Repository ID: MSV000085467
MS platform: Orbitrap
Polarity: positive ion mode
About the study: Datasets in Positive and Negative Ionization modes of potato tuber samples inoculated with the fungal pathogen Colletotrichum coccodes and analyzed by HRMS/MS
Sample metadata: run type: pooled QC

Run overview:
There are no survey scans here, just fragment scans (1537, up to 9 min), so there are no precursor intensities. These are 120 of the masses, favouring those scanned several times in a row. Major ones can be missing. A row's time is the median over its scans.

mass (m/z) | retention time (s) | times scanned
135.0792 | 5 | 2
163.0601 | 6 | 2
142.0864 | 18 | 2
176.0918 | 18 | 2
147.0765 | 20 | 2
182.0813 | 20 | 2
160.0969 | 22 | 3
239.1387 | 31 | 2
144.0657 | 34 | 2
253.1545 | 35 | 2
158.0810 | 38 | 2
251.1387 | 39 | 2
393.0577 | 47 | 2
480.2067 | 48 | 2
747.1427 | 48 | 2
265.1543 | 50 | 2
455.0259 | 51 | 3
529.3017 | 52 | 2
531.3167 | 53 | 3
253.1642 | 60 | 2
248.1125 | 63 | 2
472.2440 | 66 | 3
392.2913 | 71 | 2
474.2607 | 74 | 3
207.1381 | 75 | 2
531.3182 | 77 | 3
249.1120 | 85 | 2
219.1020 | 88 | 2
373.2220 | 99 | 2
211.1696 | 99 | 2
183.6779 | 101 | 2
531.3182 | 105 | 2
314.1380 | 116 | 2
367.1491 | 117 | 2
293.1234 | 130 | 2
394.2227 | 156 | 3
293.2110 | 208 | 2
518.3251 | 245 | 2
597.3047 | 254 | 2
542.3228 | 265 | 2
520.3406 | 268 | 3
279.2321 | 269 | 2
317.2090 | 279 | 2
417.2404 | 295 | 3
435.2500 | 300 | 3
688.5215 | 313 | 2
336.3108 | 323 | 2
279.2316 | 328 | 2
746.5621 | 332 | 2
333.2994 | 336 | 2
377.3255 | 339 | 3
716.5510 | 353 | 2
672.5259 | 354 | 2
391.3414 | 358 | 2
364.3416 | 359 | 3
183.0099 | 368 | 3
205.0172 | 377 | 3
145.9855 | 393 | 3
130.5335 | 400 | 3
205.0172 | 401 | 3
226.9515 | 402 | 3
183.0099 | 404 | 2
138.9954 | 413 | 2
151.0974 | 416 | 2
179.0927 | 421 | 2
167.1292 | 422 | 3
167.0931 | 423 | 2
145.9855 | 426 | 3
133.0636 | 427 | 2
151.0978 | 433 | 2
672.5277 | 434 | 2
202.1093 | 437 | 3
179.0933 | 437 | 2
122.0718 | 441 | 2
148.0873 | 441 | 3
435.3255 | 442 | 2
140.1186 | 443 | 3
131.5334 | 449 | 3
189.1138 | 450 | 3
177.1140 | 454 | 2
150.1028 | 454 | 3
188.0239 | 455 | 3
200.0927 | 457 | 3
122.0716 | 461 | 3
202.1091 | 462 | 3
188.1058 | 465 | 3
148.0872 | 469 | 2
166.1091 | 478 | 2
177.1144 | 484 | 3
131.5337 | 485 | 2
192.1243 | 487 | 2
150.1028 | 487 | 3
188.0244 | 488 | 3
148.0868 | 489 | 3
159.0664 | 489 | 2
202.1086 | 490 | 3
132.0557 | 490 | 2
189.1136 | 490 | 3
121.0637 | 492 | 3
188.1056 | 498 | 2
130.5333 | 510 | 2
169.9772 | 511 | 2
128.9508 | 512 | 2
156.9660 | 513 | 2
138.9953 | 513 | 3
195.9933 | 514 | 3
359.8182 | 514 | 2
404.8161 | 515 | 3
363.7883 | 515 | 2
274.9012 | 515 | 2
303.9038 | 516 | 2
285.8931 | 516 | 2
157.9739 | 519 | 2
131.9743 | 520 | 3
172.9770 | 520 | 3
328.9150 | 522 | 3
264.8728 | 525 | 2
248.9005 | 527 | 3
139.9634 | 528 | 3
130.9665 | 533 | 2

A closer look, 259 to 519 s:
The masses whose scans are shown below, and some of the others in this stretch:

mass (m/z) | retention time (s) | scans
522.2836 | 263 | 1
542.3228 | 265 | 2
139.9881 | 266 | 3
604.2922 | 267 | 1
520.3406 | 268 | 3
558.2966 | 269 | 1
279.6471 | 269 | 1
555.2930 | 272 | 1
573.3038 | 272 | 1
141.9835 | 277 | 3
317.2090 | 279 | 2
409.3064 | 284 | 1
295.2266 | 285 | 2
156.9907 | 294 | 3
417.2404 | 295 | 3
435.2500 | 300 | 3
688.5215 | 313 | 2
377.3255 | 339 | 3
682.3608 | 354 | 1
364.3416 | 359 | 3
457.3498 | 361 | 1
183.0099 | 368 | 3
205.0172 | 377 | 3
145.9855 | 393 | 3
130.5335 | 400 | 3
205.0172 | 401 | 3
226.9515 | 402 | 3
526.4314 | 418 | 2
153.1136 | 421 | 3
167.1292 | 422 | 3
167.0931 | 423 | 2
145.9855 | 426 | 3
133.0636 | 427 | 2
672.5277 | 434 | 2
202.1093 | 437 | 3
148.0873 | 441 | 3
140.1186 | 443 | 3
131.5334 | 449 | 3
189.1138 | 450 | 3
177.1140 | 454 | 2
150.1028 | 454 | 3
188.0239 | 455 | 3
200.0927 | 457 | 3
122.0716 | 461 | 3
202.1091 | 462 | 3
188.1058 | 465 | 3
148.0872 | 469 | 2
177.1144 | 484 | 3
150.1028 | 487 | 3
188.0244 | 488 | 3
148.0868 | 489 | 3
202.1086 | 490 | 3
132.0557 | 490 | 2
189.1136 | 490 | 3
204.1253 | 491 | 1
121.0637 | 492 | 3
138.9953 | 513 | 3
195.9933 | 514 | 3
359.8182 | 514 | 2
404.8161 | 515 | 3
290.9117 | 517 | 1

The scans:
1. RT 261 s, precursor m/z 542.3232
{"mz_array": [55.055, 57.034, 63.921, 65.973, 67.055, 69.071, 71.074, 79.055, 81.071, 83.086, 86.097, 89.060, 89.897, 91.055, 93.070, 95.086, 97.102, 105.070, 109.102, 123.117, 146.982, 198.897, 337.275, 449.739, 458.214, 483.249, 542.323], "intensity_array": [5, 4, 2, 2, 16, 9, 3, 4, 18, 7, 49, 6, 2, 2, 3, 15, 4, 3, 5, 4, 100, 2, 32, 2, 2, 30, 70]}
Probably LPC 18:2, C26H50NO7P, as [M+Na]+.
Annotated peaks:
55.055 = C4H7+
57.034 = C3H5O+
67.055 = C5H7+
69.071 = C5H9+
81.071 = C6H9+
83.086 = C6H11+
86.097 = C5H12N+
95.086 = C7H11+
97.102 = C7H13+
109.102 = C8H13+
123.117 = C9H15+
146.982 = C2H5NaO4P+
337.275 = C21H37O3+
483.249 = C23H41NaO7P+ (loss of C3H9N)
542.323 = precursor

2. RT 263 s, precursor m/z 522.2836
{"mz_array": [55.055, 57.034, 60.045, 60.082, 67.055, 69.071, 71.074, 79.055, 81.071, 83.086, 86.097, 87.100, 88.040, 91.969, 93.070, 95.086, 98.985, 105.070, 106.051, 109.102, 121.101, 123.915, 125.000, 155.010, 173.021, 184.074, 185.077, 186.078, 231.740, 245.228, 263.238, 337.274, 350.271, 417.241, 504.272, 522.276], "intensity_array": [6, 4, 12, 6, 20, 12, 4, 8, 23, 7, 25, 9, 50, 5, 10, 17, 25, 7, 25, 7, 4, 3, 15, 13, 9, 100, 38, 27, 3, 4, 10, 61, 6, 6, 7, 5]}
A weak lead: LPS 18:2, C24H44NO9P, [M+H]+.
Annotated peaks:
55.055 = C4H7+
60.045 = C2H6NO+
60.082 = C3H10N+
67.055 = C5H7+
69.071 = C5H9+
79.055 = C6H7+
81.071 = C6H9+
83.086 = C6H11+
86.097 = C5H12N+
88.040 = C3H6NO2+
93.070 = C7H9+
95.086 = C7H11+
98.985 = H4O4P+
105.070 = C8H9+
106.051 = C3H8NO3+
109.102 = C8H13+
125.000 = C2H6O4P+
155.010 = C3H8O5P+
173.021 = C3H10O6P+
184.074 = C5H15NO4P+
263.238 = C18H31O+
337.274 = C21H37O3+
350.271 = C21H36NO3+
417.241 = C21H38O6P+
504.272 = C24H43NO8P+ (loss of H2O)

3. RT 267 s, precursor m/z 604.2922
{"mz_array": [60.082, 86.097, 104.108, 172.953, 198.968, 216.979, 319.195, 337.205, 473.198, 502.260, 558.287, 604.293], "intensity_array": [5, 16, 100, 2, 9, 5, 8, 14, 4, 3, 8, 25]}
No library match. No confident formula. Small ions: 104.108 C5H14NO+, 86.097 C5H12N+, 60.082 C3H10N+. Often a marker: 104.108 (choline), 86.097 (leucine or isoleucine immonium); isomers are possible.

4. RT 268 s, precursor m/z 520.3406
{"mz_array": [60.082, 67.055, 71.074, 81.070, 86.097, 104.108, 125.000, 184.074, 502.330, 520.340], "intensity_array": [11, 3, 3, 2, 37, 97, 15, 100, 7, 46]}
Elutes with scan 1, and the two masses fit one molecule, C26H50NO7P, as [M+Na]+ there and [M+H]+ here. [M+H]+ of LPC 18:2, C26H50NO7P (rule-based lipid annotation).
Annotated peaks:
60.082 = C3H10N+
86.097 = C5H12N+
104.108 = C5H14NO+
125.000 = C2H6O4P+
184.074 = C5H15NO4P+
502.330 = C26H49NO6P+ (loss of H2O)
520.340 = precursor

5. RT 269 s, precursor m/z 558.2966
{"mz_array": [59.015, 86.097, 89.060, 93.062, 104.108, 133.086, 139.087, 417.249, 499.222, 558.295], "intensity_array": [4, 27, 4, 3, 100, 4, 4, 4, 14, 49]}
Elutes with scan 1, and together they fit one molecule, C26H50NO7P, as [M+Na]+ there and [M+K]+ here. A weak lead: LPC 18:2, C26H50NO7P, [M+K]+.
Annotated peaks:
86.097 = C5H12N+
104.108 = C5H14NO+
499.222 = C23H41KO7P+ (loss of C3H9N)
558.295 = precursor

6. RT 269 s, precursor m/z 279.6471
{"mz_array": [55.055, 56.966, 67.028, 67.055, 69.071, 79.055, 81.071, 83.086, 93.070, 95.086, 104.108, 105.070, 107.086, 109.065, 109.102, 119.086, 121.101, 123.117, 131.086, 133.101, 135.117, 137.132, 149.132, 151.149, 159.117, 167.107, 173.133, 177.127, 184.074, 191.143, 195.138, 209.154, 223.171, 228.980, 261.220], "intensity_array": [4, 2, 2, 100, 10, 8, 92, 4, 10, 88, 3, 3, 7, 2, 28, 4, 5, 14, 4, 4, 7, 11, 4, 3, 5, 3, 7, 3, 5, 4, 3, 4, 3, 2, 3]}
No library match. No confident formula. Small ions: 79.055 C6H7+, 69.071 C5H9+, 67.055 C5H7+.

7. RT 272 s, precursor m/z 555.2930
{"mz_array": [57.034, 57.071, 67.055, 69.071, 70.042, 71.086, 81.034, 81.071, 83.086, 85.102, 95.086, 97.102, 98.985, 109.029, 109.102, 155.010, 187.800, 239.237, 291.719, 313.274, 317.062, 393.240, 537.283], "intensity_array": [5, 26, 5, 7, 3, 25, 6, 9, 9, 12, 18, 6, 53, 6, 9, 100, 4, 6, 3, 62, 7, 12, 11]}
Probably LPI 16:0, C25H49O12P, as [M+H-H2O]+.
Annotated peaks:
57.034 = C3H5O+
57.071 = C4H9+
67.055 = C5H7+
69.071 = C5H9+
71.086 = C5H11+
81.034 = C5H5O+
81.071 = C6H9+
83.086 = C6H11+
85.102 = C6H13+
95.086 = C7H11+
97.102 = C7H13+
98.985 = H4O4P+
109.029 = C6H5O2+
109.102 = C8H13+
155.010 = C3H8O5P+
239.237 = C16H31O+
313.274 = C19H37O3+
317.062 = C9H18O10P+
393.240 = C19H38O6P+
537.283 = C25H46O10P+ (loss of H2O)

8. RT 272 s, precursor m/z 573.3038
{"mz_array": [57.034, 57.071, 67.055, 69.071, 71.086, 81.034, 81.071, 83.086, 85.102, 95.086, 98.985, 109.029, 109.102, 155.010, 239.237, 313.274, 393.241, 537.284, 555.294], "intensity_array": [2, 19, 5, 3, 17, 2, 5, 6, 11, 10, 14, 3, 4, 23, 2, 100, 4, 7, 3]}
Elutes with scan 7, and the two masses fit one molecule, C25H49O12P, as [M+H-H2O]+ there and [M+H]+ here. Probably LPI 16:0, C25H49O12P, as [M+H]+.
Annotated peaks:
57.071 = C4H9+
67.055 = C5H7+
71.086 = C5H11+
81.071 = C6H9+
83.086 = C6H11+
85.102 = C6H13+
95.086 = C7H11+
98.985 = H4O4P+
109.102 = C8H13+
155.010 = C3H8O5P+
313.274 = C19H37O3+
393.241 = C19H38O6P+
537.284 = C25H46O10P+ (loss of 2 H2O)

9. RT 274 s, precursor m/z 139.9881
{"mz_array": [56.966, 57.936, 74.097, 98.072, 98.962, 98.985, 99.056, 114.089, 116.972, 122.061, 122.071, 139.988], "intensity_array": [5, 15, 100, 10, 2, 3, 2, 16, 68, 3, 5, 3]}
Reads as inorganic or metal-containing ion. This scan alone may not settle the call.

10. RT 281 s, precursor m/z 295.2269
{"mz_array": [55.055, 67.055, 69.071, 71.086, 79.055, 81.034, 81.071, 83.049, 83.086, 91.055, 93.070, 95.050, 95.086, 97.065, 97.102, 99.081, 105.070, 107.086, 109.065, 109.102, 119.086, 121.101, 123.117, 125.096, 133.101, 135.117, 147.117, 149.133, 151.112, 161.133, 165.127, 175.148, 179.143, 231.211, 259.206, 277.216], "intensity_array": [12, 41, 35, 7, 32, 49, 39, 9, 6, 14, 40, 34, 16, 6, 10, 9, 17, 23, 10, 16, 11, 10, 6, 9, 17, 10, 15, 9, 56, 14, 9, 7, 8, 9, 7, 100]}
A weak lead: FA 18:3;O, C18H30O3, [M+H]+.
Annotated peaks:
55.055 = C4H7+
67.055 = C5H7+
69.071 = C5H9+
71.086 = C5H11+
79.055 = C6H7+
81.034 = C5H5O+
81.071 = C6H9+
83.049 = C5H7O+
83.086 = C6H11+
91.055 = C7H7+
93.070 = C7H9+
95.050 = C6H7O+
95.086 = C7H11+
97.065 = C6H9O+
97.102 = C7H13+
99.081 = C6H11O+
105.070 = C8H9+
107.086 = C8H11+
109.065 = C7H9O+
109.102 = C8H13+
119.086 = C9H11+
121.101 = C9H13+
123.117 = C9H15+
125.096 = C8H13O+
133.101 = C10H13+
135.117 = C10H15+
147.117 = C11H15+
149.133 = C11H17+
151.112 = C10H15O+
161.133 = C12H17+
165.127 = C11H17O+
175.148 = C13H19+
179.143 = C12H19O+
231.211 = C17H27+ (loss of CH2O2 + H2O)
259.206 = C18H27O+ (loss of 2 H2O)
277.216 = C18H29O2+ (loss of H2O)

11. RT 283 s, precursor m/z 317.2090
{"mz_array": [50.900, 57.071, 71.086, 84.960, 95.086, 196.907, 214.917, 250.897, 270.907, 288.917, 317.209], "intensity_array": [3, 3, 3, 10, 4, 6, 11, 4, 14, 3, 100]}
The ion is C18H30NaO3+. This ion alone may not settle the call.

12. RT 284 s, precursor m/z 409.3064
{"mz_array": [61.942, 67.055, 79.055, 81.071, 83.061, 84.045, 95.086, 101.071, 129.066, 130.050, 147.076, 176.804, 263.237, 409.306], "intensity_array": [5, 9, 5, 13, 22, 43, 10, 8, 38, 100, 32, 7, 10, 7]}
A weak lead: FA 18:2 amide of glutamine, C23H40N2O4, [M+H]+.
Annotated peaks:
67.055 = C5H7+
79.055 = C6H7+
81.071 = C6H9+
83.061 = C4H7N2+
84.045 = C4H6NO+
95.086 = C7H11+
101.071 = C4H9N2O+
129.066 = C5H9N2O2+
130.050 = C5H8NO3+
147.076 = C5H11N2O3+
263.237 = C18H31O+
409.306 = precursor

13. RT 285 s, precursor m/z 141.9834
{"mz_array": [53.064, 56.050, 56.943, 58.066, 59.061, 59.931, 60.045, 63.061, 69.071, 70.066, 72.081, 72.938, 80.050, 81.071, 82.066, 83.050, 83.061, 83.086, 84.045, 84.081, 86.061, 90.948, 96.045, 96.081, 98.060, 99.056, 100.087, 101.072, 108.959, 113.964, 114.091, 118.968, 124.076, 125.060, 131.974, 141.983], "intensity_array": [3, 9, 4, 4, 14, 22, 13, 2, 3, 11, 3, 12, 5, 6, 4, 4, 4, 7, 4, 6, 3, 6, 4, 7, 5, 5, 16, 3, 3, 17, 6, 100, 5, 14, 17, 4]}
Probably not a sample metabolite as such: chromium adduct ion, CrC2H6N2O2+.

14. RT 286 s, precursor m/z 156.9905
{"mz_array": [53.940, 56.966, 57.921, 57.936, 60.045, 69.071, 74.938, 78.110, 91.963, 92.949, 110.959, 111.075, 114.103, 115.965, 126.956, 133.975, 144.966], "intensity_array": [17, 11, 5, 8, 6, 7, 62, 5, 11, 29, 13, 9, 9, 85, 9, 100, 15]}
Reads as inorganic or metal-containing ion.

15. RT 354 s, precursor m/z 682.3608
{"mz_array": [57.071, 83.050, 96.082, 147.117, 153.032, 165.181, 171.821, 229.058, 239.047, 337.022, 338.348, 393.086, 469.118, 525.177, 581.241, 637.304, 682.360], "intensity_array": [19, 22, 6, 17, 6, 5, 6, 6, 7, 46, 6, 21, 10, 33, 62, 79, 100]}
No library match. No confident formula. Losses from the precursor: C2H7N to 637.304. Small ions: 147.117 C11H15+, 96.082 C6H10N+, 83.050 C5H7O+, 57.071 C4H9+.

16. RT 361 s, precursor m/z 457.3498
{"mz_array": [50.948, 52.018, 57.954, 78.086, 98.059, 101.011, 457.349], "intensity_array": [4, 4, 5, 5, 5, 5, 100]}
The ion is C24H50NaO6+. This ion alone may not settle the call.

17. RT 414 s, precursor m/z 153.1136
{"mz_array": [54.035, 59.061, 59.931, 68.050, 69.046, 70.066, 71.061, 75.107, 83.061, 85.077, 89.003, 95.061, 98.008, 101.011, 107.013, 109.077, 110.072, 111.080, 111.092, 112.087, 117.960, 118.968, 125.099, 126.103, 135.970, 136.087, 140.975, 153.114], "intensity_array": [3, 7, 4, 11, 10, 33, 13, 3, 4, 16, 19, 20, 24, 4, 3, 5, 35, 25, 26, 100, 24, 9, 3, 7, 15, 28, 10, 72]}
The ion is C7H13N4+.
Annotated peaks:
59.061 = C2H7N2+ (loss of C5H6N2)
68.050 = C4H6N+ (loss of C3H7N3)
69.046 = C3H5N2+ (loss of C4H8N2)
70.066 = C4H8N+ (loss of C3H5N3)
71.061 = C3H7N2+ (loss of C4H6N2)
85.077 = C4H9N2+ (loss of C3H4N2)
95.061 = C5H7N2+ (loss of C2H6N2)
109.077 = C6H9N2+ (loss of CH4N2)
110.072 = C5H8N3+ (loss of C2H5N)
111.092 = C6H11N2+ (loss of CH2N2)
112.087 = C5H10N3+ (loss of C2H3N)
126.103 = C6H12N3+ (loss of HCN)
136.087 = C7H10N3+ (loss of NH3)
153.114 = precursor

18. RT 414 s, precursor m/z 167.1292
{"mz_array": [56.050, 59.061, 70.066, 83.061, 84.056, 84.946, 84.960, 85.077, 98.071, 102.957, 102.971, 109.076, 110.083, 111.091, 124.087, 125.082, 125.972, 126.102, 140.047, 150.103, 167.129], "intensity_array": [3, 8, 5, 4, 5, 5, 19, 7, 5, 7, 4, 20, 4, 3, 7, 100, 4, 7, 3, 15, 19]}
The ion is C8H15N4+.
Annotated peaks:
59.061 = C2H7N2+
70.066 = C4H8N+ (loss of C4H7N3)
84.056 = C3H6N3+ (loss of C5H9N)
85.077 = C4H9N2+ (loss of C4H6N2)
98.071 = C4H8N3+ (loss of C4H7N)
109.076 = C6H9N2+ (loss of C2H6N2)
124.087 = C6H10N3+ (loss of C2H5N)
125.082 = C5H9N4+ (loss of C3H6)
126.102 = C6H12N3+ (loss of C2H3N)
150.103 = C8H12N3+ (loss of NH3)
167.129 = precursor

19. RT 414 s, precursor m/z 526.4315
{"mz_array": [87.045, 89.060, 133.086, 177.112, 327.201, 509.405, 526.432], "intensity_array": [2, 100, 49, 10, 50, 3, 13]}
Likely formula C27H56O8 ([M+NH4]+, ion C27H60NO8+). Class: Organooxygen compounds.
Ranked candidates for C27H56O8 [M+NH4]+:
0.19 CCCCCCCCCCCCCOCCOCCOCCOCCOCCOCCOCCO
0.10 CCCCCCCCCCCC(C)OCCOCCOCCOCCOCCOCCOCCO (in silico)
0.71 something else
Annotated peaks:
327.201 = C14H31O8+
526.432 = precursor

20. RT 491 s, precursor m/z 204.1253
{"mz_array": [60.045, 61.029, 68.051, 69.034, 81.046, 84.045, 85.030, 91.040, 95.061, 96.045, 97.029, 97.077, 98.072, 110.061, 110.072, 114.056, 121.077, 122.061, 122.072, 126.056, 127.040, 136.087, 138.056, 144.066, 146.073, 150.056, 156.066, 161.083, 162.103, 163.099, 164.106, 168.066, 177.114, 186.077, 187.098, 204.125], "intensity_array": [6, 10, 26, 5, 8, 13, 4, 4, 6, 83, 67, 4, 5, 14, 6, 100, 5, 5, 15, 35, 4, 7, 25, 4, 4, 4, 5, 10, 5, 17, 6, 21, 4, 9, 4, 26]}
Tentative composition C9H18NO4+.
Annotated peaks:
60.045 = C2H6NO+
61.029 = C2H5O2+
68.051 = C4H6N+
69.034 = C4H5O+
84.045 = C4H6NO+
85.030 = C4H5O2+
91.040 = C3H7O3+
96.045 = C5H6NO+
97.029 = C5H5O2+
110.061 = C6H8NO+
114.056 = C5H8NO2+ (loss of C4H10O2)
122.061 = C7H8NO+
122.072 = C8H10O+•
126.056 = C6H8NO2+
138.056 = C7H8NO2+
144.066 = C6H10NO3+ (loss of C3H8O)
156.066 = C7H10NO3+
204.125 = precursor

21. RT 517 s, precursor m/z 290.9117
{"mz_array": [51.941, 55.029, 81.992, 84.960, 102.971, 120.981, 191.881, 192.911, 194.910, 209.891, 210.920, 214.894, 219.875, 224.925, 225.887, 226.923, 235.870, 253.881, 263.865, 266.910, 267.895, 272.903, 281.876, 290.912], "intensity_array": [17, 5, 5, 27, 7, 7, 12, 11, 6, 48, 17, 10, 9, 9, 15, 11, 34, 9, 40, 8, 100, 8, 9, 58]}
Reads as inorganic or metal-containing ion.

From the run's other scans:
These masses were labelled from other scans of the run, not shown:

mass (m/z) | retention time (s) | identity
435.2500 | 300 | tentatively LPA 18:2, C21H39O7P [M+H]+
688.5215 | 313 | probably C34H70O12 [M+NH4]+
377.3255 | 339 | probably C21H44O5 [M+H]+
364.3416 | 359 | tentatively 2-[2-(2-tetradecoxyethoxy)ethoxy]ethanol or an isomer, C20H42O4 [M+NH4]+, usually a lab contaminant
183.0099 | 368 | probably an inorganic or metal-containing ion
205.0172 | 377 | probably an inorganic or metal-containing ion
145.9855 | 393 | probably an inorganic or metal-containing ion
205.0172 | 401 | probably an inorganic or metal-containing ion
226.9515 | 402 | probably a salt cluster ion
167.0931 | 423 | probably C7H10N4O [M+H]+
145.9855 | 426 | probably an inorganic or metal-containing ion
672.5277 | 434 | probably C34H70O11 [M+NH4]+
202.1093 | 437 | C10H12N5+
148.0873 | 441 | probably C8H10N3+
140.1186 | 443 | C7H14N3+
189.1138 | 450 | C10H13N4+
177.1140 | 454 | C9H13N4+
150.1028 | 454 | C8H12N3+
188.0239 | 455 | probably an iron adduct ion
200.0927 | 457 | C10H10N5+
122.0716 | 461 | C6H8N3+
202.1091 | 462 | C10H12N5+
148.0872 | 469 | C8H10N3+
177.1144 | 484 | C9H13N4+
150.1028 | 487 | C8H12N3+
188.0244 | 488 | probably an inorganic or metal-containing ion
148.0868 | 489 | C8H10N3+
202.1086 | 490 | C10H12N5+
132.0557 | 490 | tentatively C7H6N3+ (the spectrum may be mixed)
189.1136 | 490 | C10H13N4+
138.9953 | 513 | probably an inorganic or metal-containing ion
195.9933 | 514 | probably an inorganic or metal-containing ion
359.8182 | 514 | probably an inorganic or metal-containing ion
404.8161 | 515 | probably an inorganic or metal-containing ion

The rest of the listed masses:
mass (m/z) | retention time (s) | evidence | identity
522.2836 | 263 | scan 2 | tentatively LPS 18:2, C24H44NO9P [M+H]+
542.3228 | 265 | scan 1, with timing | probably [M+Na]+ of the molecule that gives 520.3406 (LPC 18:2)
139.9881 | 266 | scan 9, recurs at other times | probably an inorganic or metal-containing ion (perhaps background, or a peak's tail)
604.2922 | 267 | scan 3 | no label
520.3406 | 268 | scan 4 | LPC 18:2, C26H50NO7P [M+H]+
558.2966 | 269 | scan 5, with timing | probably [M+K]+ of the molecule that gives 520.3406 (LPC 18:2)
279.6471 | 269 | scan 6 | no label
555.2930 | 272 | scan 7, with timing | probably [M+H-H2O]+ of the molecule that gives 573.3038 (likely LPI 16:0)
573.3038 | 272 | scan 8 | likely LPI 16:0, C25H49O12P [M+H]+
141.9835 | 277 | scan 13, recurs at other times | probably a chromium adduct ion (perhaps background, or a peak's tail)
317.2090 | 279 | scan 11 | probably C18H30NaO3+
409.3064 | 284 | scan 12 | tentatively FA 18:2 amide of glutamine, C23H40N2O4 [M+H]+
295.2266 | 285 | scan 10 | tentatively FA 18:3;O, C18H30O3 [M+H]+
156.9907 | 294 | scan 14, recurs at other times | probably an inorganic or metal-containing ion (perhaps background, or a peak's tail)
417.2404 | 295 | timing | probably [M+H-H2O]+ of the molecule that gives 435.2500 (tentatively LPA 18:2)
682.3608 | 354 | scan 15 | no label
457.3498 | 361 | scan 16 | probably C24H50NaO6+
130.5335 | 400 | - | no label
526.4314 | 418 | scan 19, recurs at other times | probably C27H56O8 [M+NH4]+ (perhaps background, or a peak's tail)
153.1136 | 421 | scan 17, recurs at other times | C7H13N4+ (perhaps background, or a peak's tail)
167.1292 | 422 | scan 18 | C8H15N4+
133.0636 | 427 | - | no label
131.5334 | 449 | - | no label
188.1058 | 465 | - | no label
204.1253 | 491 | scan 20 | tentatively C9H18NO4+
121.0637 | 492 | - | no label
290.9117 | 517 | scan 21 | probably an inorganic or metal-containing ion

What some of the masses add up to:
- At 268 s, 3 masses probably come from one molecule, LPC 18:2 (C26H50NO7P): 520.3406 [M+H]+, 542.3228 [M+Na]+ and 558.2966 [M+K]+.
- At 272 s, 2 masses probably come from one molecule, likely LPI 16:0 (C25H49O12P): 573.3038 [M+H]+ and 555.2930 [M+H-H2O]+.
- At 300 s, 2 masses probably come from one molecule, tentatively LPA 18:2 (C21H39O7P): 435.2500 [M+H]+ and 417.2404 [M+H-H2O]+.